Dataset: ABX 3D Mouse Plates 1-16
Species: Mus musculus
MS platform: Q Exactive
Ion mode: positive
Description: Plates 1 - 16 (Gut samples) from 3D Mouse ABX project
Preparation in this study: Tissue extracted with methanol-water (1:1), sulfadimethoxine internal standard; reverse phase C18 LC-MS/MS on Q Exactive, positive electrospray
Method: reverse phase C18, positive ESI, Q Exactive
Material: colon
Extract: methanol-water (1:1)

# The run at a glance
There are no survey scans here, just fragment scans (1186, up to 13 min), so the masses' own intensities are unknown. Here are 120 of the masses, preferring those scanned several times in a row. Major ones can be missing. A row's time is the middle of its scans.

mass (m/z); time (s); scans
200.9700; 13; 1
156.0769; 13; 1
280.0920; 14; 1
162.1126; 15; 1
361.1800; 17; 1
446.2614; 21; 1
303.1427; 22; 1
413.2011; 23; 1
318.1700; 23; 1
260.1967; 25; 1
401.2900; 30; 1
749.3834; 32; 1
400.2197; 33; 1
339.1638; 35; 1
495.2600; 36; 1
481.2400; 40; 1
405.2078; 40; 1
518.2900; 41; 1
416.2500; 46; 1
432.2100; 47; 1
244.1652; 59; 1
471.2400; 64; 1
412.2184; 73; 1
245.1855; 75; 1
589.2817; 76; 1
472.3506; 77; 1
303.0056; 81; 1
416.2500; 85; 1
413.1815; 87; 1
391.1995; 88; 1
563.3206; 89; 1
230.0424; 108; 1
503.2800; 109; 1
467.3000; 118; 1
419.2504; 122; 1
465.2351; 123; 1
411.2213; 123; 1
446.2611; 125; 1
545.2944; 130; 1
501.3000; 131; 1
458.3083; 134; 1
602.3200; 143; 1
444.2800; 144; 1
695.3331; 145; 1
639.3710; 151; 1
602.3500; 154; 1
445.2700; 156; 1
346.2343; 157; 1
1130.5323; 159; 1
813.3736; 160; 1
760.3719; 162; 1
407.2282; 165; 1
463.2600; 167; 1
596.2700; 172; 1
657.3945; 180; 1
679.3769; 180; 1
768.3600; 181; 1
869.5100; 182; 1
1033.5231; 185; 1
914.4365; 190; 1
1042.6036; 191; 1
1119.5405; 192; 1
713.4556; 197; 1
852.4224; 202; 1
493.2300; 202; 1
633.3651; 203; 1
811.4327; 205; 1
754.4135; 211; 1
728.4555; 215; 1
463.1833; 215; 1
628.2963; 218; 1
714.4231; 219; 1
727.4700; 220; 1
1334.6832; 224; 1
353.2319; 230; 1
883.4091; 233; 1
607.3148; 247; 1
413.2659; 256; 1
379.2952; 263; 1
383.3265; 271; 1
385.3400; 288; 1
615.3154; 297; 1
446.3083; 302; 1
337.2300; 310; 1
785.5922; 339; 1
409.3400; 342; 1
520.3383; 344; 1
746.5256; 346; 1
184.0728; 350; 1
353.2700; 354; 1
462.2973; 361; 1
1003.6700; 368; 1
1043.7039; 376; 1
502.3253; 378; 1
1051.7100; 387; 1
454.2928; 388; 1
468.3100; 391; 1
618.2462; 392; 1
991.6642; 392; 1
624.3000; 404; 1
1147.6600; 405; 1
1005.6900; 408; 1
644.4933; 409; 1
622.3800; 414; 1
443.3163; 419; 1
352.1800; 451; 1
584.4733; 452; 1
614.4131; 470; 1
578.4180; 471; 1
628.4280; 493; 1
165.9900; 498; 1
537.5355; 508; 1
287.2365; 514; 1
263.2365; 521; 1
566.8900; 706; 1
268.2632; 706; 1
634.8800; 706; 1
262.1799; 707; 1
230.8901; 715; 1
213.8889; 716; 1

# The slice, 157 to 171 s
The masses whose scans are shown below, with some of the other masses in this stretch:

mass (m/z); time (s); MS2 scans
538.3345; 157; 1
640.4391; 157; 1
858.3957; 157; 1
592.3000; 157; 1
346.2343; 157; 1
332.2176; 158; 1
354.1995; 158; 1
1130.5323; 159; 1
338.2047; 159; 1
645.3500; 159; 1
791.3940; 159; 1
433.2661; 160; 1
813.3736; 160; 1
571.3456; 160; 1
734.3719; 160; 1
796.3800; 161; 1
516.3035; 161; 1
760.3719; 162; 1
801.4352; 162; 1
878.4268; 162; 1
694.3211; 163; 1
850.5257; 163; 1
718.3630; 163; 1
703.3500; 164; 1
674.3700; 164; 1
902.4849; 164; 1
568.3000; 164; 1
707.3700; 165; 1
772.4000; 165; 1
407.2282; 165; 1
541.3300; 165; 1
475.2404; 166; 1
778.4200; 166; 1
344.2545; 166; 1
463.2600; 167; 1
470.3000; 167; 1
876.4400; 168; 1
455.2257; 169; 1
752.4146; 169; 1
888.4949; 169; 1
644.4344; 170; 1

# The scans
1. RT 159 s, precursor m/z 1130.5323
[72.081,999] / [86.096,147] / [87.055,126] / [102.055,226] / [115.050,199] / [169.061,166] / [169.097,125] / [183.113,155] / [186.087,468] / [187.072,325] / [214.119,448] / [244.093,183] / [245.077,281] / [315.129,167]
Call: Fragments with one fitting formula: 169.097 C8H13N2O2+, 169.061 C7H9N2O3+, 115.050 C4H7N2O2+, 102.055 C4H8NO2+, 87.055 C3H7N2O+, 86.096 C5H12N+, 72.081 C4H10N+.

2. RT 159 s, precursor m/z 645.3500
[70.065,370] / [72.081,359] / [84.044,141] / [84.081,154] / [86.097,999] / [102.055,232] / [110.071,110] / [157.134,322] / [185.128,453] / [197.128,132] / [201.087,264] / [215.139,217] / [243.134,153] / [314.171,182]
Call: Fragments with one fitting formula: 157.134 C8H17N2O+, 110.071 C5H8N3+, 102.055 C4H8NO2+, 86.097 C5H12N+, 84.081 C5H10N+, 84.044 C4H6NO+, 72.081 C4H10N+, 70.065 C4H8N+. Commonly read as 86.097 (leucine or isoleucine immonium), 84.081 (lysine or pipecolate immonium), 70.065 (proline immonium), though other structures fit.

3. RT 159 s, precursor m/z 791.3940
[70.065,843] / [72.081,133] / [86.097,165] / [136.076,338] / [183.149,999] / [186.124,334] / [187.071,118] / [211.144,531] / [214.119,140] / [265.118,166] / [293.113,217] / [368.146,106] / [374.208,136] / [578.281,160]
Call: C36H55N8O12+; most likely C36H54N8O12 as [M+H]+. No structure assigned. Estimated probability 0.81.
Assigned peaks:
  70.065 C4H8N+
  72.081 C4H10N+
  86.097 C5H12N+
  136.076 C8H10NO+
  183.149 C10H19N2O+
  186.124 C8H16N3O2+
  187.071 C7H11N2O4+
  211.144 C11H19N2O2+
  214.119 C9H16N3O3+
  265.118 C13H17N2O4+
  293.113 C14H17N2O5+
  578.281 C27H40N5O9+

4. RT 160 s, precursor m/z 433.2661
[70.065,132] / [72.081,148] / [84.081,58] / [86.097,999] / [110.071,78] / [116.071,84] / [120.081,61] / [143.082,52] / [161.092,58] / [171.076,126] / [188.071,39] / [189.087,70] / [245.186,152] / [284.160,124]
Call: Best ion formula, uncertain: C19H37N4O7+. Estimated probability 0.69.
Assigned peaks:
  70.065 C4H8N+
  72.081 C4H10N+
  84.081 C5H10N+
  86.097 C5H12N+
  110.071 C5H8N3+
  116.071 C5H10NO2+
  120.081 C8H10N+
  143.082 C6H11N2O2+
  161.092 C6H13N2O3+
  171.076 C7H11N2O3+
  189.087 C7H13N2O4+
  245.186 C12H25N2O3+
  284.160 C13H22N3O4+

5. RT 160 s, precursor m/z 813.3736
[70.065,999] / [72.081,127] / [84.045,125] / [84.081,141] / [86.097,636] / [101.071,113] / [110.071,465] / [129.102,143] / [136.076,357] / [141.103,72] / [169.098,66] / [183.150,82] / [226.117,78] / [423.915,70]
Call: Appears at about the same time as scan 3, and the two masses fit one molecule, C36H54N8O12, as [M+H]+ there and [M+Na]+ here. That would make the ion C36H54N8NaO12+.
Assigned peaks:
  70.065 C4H8N+
  72.081 C4H10N+
  84.045 C4H6NO+
  84.081 C5H10N+
  86.097 C5H12N+
  101.071 C4H9N2O+
  110.071 C5H8N3+
  136.076 C8H10NO+
  141.103 C7H13N2O+
  183.150 C10H19N2O+

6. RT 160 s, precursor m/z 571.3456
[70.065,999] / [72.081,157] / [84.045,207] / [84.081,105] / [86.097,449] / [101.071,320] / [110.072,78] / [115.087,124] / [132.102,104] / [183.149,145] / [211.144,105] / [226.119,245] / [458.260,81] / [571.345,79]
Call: Best ion formula, uncertain: C26H47N6O8+. Estimated probability 0.69.
Assigned peaks:
  70.065 C4H8N+
  72.081 C4H10N+
  84.045 C4H6NO+
  84.081 C5H10N+
  86.097 C5H12N+
  101.071 C4H9N2O+
  110.072 C5H8N3+
  115.087 C5H11N2O+
  132.102 C6H14NO2+
  183.149 C10H19N2O+
  211.144 C11H19N2O2+
  226.119 C10H16N3O3+
  458.260 C20H36N5O7+
  571.345 C26H47N6O8+ (precursor)

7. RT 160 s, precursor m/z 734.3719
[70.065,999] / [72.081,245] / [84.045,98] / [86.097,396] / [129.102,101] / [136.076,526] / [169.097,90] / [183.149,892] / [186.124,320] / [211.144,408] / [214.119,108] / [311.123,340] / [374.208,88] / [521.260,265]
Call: C34H52N7O11+; most likely C34H51N7O11 as [M+H]+. No structure assigned. Estimated probability 0.80.
Assigned peaks:
  70.065 C4H8N+
  72.081 C4H10N+
  84.045 C4H6NO+
  86.097 C5H12N+
  136.076 C8H10NO+
  169.097 C8H13N2O2+
  183.149 C10H19N2O+
  186.124 C8H16N3O2+
  211.144 C11H19N2O2+
  214.119 C9H16N3O3+
  311.123 C14H19N2O6+
  521.260 C25H37N4O8+

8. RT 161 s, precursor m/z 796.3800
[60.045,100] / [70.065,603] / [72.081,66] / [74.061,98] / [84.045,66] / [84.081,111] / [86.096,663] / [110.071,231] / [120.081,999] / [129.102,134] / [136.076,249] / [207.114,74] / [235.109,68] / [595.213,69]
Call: Fragments with one fitting formula: 136.076 C8H10NO+, 120.081 C8H10N+, 110.071 C5H8N3+, 86.096 C5H12N+, 84.081 C5H10N+, 84.045 C4H6NO+, 74.061 C3H8NO+, 72.081 C4H10N+, 70.065 C4H8N+, 60.045 C2H6NO+. Commonly read as 136.076 (tyrosine immonium), 120.081 (phenylalanine immonium), 110.071 (histidine immonium), though other structures fit.

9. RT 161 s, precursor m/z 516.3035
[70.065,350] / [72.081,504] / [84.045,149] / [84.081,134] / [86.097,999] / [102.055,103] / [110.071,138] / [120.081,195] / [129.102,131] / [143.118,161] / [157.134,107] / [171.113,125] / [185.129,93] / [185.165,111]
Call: C23H42N5O8+; most likely C23H41N5O8 as [M+H]+. No structure assigned. Estimated probability 0.87.
Assigned peaks:
  70.065 C4H8N+
  72.081 C4H10N+
  84.045 C4H6NO+
  84.081 C5H10N+
  86.097 C5H12N+
  102.055 C4H8NO2+
  110.071 C5H8N3+
  120.081 C8H10N+
  143.118 C7H15N2O+
  157.134 C8H17N2O+
  171.113 C8H15N2O2+
  185.129 C9H17N2O2+
  185.165 C10H21N2O+

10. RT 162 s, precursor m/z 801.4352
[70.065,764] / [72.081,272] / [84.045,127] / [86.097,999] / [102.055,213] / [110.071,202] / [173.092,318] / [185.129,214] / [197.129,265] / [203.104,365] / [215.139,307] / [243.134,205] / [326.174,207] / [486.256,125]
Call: Fragments with one fitting formula: 173.092 C7H13N2O3+, 110.071 C5H8N3+, 102.055 C4H8NO2+, 86.097 C5H12N+, 84.045 C4H6NO+, 72.081 C4H10N+, 70.065 C4H8N+. Commonly read as 110.071 (histidine immonium), 86.097 (leucine or isoleucine immonium), 70.065 (proline immonium), though other structures fit.

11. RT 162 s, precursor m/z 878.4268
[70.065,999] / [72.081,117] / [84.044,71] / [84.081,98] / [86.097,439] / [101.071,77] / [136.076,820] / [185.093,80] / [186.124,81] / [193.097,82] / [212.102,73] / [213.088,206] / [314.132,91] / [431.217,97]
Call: C39H60N9O14+; most likely C39H59N9O14 as [M+H]+. No structure assigned. Estimated probability 0.74.
Assigned peaks:
  70.065 C4H8N+
  72.081 C4H10N+
  84.044 C4H6NO+
  84.081 C5H10N+
  86.097 C5H12N+
  101.071 C4H9N2O+
  136.076 C8H10NO+
  185.093 C8H13N2O3+
  186.124 C8H16N3O2+
  193.097 C10H13N2O2+

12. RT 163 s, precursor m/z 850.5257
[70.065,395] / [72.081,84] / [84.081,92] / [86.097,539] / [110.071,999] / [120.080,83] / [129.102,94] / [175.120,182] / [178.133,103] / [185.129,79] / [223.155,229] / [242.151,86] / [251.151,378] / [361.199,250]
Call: Fragments with one fitting formula: 120.080 C8H10N+, 110.071 C5H8N3+, 86.097 C5H12N+, 84.081 C5H10N+, 72.081 C4H10N+, 70.065 C4H8N+. Commonly read as 110.071 (histidine immonium), 86.097 (leucine or isoleucine immonium), 70.065 (proline immonium), though other structures fit.

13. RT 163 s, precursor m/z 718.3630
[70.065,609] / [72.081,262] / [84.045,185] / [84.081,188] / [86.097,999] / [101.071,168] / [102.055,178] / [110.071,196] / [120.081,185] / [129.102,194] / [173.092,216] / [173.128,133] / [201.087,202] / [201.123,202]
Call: Fragments with one fitting formula: 173.092 C7H13N2O3+, 120.081 C8H10N+, 110.071 C5H8N3+, 102.055 C4H8NO2+, 101.071 C4H9N2O+, 86.097 C5H12N+, 84.081 C5H10N+, 84.045 C4H6NO+, 72.081 C4H10N+, 70.065 C4H8N+. Commonly read as 120.081 (phenylalanine immonium), 110.071 (histidine immonium), 86.097 (leucine or isoleucine immonium), though other structures fit.

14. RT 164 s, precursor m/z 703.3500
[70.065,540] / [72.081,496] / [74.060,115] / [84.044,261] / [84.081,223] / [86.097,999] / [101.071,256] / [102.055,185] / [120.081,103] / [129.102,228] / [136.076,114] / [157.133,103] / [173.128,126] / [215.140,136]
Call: Fragments with one fitting formula: 136.076 C8H10NO+, 120.081 C8H10N+, 102.055 C4H8NO2+, 101.071 C4H9N2O+, 86.097 C5H12N+, 84.081 C5H10N+, 84.044 C4H6NO+, 74.060 C3H8NO+, 72.081 C4H10N+, 70.065 C4H8N+. Commonly read as 86.097 (leucine or isoleucine immonium), 84.081 (lysine or pipecolate immonium), 84.044 (glutamate or glutamine fragment), though other structures fit.

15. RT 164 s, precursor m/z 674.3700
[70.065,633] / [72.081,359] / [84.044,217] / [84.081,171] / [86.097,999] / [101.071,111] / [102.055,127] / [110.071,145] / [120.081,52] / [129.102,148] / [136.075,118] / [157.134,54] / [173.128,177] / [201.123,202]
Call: Fragments with one fitting formula: 157.134 C8H17N2O+, 120.081 C8H10N+, 110.071 C5H8N3+, 102.055 C4H8NO2+, 101.071 C4H9N2O+, 86.097 C5H12N+, 84.081 C5H10N+, 84.044 C4H6NO+, 72.081 C4H10N+, 70.065 C4H8N+. Commonly read as 86.097 (leucine or isoleucine immonium), 84.081 (lysine or pipecolate immonium), 84.044 (glutamate or glutamine fragment), though other structures fit.

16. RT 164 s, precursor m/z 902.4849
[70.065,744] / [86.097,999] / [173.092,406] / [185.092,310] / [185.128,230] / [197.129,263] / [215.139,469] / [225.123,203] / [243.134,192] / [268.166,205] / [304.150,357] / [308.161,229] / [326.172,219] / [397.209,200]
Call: Best ion formula, uncertain: C39H68N9O15+. Estimated probability 0.66.
Assigned peaks:
  70.065 C4H8N+
  86.097 C5H12N+
  173.092 C7H13N2O3+
  185.092 C8H13N2O3+
  185.128 C9H17N2O2+
  197.129 C10H17N2O2+
  215.139 C10H19N2O3+
  225.123 C11H17N2O3+
  268.166 C13H22N3O3+
  304.150 C12H22N3O6+

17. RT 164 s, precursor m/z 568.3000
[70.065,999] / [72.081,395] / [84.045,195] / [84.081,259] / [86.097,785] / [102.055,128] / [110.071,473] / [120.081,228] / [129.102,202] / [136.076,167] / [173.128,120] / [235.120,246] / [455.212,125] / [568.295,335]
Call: Fragments with one fitting formula: 136.076 C8H10NO+, 120.081 C8H10N+, 110.071 C5H8N3+, 102.055 C4H8NO2+, 86.097 C5H12N+, 84.081 C5H10N+, 84.045 C4H6NO+, 72.081 C4H10N+, 70.065 C4H8N+. Commonly read as 136.076 (tyrosine immonium), 120.081 (phenylalanine immonium), 110.071 (histidine immonium), though other structures fit.

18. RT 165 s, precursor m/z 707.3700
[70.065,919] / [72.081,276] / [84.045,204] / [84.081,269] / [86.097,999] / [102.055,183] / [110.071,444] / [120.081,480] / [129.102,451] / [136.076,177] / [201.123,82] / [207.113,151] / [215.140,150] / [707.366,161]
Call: Ion formula C30H52N8NaO10+; adduct and structure open. Another ion of the same compound would help confirm this. Estimated probability 0.91.
Assigned peaks:
  70.065 C4H8N+
  72.081 C4H10N+
  84.045 C4H6NO+
  84.081 C5H10N+
  86.097 C5H12N+
  102.055 C4H8NO2+
  110.071 C5H8N3+
  120.081 C8H10N+
  136.076 C8H10NO+
  201.123 C9H17N2O3+
  207.113 C11H15N2O2+
  215.140 C10H19N2O3+
  707.366 C30H52N8NaO10+ (precursor)

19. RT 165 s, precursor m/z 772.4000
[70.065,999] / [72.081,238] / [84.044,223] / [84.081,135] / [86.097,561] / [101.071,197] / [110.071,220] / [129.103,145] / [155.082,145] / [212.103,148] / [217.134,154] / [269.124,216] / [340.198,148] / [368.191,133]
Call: Fragments with one fitting formula: 155.082 C7H11N2O2+, 110.071 C5H8N3+, 101.071 C4H9N2O+, 86.097 C5H12N+, 84.081 C5H10N+, 84.044 C4H6NO+, 72.081 C4H10N+, 70.065 C4H8N+. Commonly read as 110.071 (histidine immonium), 86.097 (leucine or isoleucine immonium), 84.044 (glutamate or glutamine fragment), though other structures fit.

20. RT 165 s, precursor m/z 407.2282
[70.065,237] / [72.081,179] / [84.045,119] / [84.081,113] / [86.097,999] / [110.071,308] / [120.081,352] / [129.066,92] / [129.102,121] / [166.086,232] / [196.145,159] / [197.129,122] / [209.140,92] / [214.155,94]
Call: [M+H]+ of C20H30N4O5; a weak lead is Gln-Ile-Phe, CCC(C)C(NC(=O)C(N)CCC(N)=O)C(=O)NC(Cc1ccccc1)C(=O)O or something close to it. Estimated probability 0.52.
Candidates for C20H30N4O5 [M+H]+, with the chance of each:
  Gln-Ile-Phe, CCC(C)C(NC(=O)C(N)CCC(N)=O)C(=O)NC(Cc1ccccc1)C(=O)O (0.26)
  Gln-Leu-Phe, CC(C)CC(NC(=O)C(N)CCC(N)=O)C(=O)NC(Cc1ccccc1)C(=O)O (0.08)
  something else (0.66)
Assigned peaks:
  70.065 C4H8N+
  72.081 C4H10N+
  84.045 C4H6NO+
  84.081 C5H10N+
  86.097 C5H12N+
  110.071 C5H8N3+
  120.081 C8H10N+
  129.066 C5H9N2O2+
  166.086 C9H12NO2+
  196.145 C10H18N3O+
  197.129 C10H17N2O2+
  209.140 C10H17N4O+
  214.155 C10H20N3O2+

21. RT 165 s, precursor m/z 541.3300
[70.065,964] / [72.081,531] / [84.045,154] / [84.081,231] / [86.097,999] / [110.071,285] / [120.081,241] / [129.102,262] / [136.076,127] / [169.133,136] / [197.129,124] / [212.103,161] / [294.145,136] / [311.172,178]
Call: Fragments with one fitting formula: 136.076 C8H10NO+, 120.081 C8H10N+, 110.071 C5H8N3+, 86.097 C5H12N+, 84.081 C5H10N+, 84.045 C4H6NO+, 72.081 C4H10N+, 70.065 C4H8N+. Commonly read as 120.081 (phenylalanine immonium), 110.071 (histidine immonium), 86.097 (leucine or isoleucine immonium), though other structures fit.

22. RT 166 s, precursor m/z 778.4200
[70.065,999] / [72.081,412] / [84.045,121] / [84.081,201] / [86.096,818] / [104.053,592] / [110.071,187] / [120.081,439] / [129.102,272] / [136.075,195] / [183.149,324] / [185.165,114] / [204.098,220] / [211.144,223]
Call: Fragments with one fitting formula: 120.081 C8H10N+, 110.071 C5H8N3+, 86.096 C5H12N+, 84.081 C5H10N+, 84.045 C4H6NO+, 72.081 C4H10N+, 70.065 C4H8N+. Commonly read as 120.081 (phenylalanine immonium), 110.071 (histidine immonium), 86.096 (leucine or isoleucine immonium), though other structures fit.

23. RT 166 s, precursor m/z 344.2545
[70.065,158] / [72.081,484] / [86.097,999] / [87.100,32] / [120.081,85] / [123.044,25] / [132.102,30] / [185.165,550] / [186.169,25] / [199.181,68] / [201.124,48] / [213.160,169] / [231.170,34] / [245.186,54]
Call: C17H34N3O4+; most likely C17H33N3O4 as [M+H]+. No structure assigned. Estimated probability 0.99.
Candidates for C17H33N3O4 [M+H]+, with the chance of each:
  Val-Ile-Ile, CCC(C)C(NC(=O)C(NC(=O)C(N)C(C)C)C(C)CC)C(=O)O (0.06)
  Val-Ile-Leu, CCC(C)C(NC(=O)C(N)C(C)C)C(=O)NC(CC(C)C)C(=O)O (0.04)
  Val-Leu-Ile, CCC(C)C(NC(=O)C(CC(C)C)NC(=O)C(N)C(C)C)C(=O)O (0.03)
  something else (0.87)
Assigned peaks:
  70.065 C4H8N+
  72.081 C4H10N+
  86.097 C5H12N+
  120.081 C8H10N+
  185.165 C10H21N2O+
  199.181 C11H23N2O+
  201.124 C9H17N2O3+
  213.160 C11H21N2O2+
  245.186 C12H25N2O3+

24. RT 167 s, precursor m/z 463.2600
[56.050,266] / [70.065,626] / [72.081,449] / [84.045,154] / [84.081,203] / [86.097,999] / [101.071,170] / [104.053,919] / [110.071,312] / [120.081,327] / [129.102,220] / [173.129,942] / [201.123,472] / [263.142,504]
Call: C20H39N4O6S+; most likely C20H38N4O6S as [M+H]+. No structure assigned. A better scan would help confirm this. Estimated probability 0.73.
Assigned peaks:
  56.050 C3H6N+
  70.065 C4H8N+
  72.081 C4H10N+
  84.045 C4H6NO+
  84.081 C5H10N+
  86.097 C5H12N+
  101.071 C4H9N2O+
  104.053 C4H10NS+
  110.071 C5H8N3+
  120.081 C8H10N+
  173.129 C8H17N2O2+
  201.123 C9H17N2O3+
  263.142 C11H23N2O3S+

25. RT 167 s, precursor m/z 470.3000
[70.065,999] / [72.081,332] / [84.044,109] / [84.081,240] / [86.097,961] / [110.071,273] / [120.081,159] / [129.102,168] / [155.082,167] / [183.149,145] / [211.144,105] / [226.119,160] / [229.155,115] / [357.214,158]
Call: Candidate ion formulas, none certain: C27H40N3O4+ 0.12. Fragments with one fitting formula: 155.082 C7H11N2O2+, 120.081 C8H10N+, 110.071 C5H8N3+, 86.097 C5H12N+, 84.081 C5H10N+, 84.044 C4H6NO+, 72.081 C4H10N+, 70.065 C4H8N+. Commonly read as 120.081 (phenylalanine immonium), 110.071 (histidine immonium), 86.097 (leucine or isoleucine immonium), though other structures fit.

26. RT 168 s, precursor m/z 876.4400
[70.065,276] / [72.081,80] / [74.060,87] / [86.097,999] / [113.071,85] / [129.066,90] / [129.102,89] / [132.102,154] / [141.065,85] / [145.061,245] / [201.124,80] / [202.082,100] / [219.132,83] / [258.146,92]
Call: Fragments with one fitting formula: 145.061 C5H9N2O3+, 141.065 C6H9N2O2+, 132.102 C6H14NO2+, 129.066 C5H9N2O2+, 113.071 C5H9N2O+, 86.097 C5H12N+, 74.060 C3H8NO+, 72.081 C4H10N+, 70.065 C4H8N+. Commonly read as 86.097 (leucine or isoleucine immonium), 70.065 (proline immonium), though other structures fit.

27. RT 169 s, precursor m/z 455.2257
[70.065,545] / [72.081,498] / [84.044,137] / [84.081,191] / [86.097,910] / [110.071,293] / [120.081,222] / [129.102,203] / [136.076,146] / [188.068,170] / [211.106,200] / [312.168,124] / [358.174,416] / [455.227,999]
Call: C22H32N4NaO5+; most likely C22H32N4O5 as [M+Na]+. No structure assigned. Estimated probability 0.88.
Assigned peaks:
  70.065 C4H8N+
  72.081 C4H10N+
  84.044 C4H6NO+
  84.081 C5H10N+
  86.097 C5H12N+
  110.071 C5H8N3+
  120.081 C8H10N+
  136.076 C8H10NO+
  188.068 C9H11NNaO2+
  211.106 C8H16N2NaO3+
  312.168 C16H23N3NaO2+
  358.174 C17H25N3NaO4+
  455.227 C22H32N4NaO5+ (precursor)

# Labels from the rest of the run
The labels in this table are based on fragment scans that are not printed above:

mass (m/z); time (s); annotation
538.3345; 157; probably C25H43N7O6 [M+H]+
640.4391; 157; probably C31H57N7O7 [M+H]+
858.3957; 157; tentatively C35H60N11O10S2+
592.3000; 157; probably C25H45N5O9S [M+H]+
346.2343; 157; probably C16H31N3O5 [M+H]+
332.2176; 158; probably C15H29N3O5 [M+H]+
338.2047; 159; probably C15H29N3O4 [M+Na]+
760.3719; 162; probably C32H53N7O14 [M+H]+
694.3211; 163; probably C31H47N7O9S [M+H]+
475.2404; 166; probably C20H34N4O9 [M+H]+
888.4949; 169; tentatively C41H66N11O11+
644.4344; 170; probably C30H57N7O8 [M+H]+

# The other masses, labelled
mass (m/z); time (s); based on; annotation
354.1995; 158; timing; probably [M+Na]+ of the molecule that gives 332.2176 (C15H29N3O5)
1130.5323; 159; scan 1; no label
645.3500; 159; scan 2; no label
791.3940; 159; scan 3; probably C36H54N8O12 [M+H]+
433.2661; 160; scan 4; tentatively C19H37N4O7+
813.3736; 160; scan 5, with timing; probably [M+Na]+ of the molecule that gives 791.3940 (C36H54N8O12)
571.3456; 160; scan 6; tentatively C26H47N6O8+
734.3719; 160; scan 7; probably C34H51N7O11 [M+H]+
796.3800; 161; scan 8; no label
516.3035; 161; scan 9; probably C23H41N5O8 [M+H]+
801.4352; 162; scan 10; no label
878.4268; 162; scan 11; probably C39H59N9O14 [M+H]+
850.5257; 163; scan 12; no label
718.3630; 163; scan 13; no label
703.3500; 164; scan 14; no label
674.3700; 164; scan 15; no label
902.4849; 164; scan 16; tentatively C39H68N9O15+
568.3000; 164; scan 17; no label
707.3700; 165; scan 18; probably C30H52N8NaO10+
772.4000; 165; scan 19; no label
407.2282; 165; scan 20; tentatively Gln-Ile-Phe or an isomer, C20H30N4O5 [M+H]+
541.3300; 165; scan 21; no label
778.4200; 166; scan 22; no label
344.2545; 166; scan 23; probably C17H33N3O4 [M+H]+
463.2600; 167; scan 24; probably C20H38N4O6S [M+H]+
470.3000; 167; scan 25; no label
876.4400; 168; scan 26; no label
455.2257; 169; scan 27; probably C22H32N4O5 [M+Na]+
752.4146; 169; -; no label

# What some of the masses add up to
- At 158 s, 2 masses probably come from one molecule, C15H29N3O5: 332.2176 [M+H]+ and 354.1995 [M+Na]+.
- At 159 s, 2 masses probably come from one molecule, C36H54N8O12: 791.3940 [M+H]+ and 813.3736 [M+Na]+.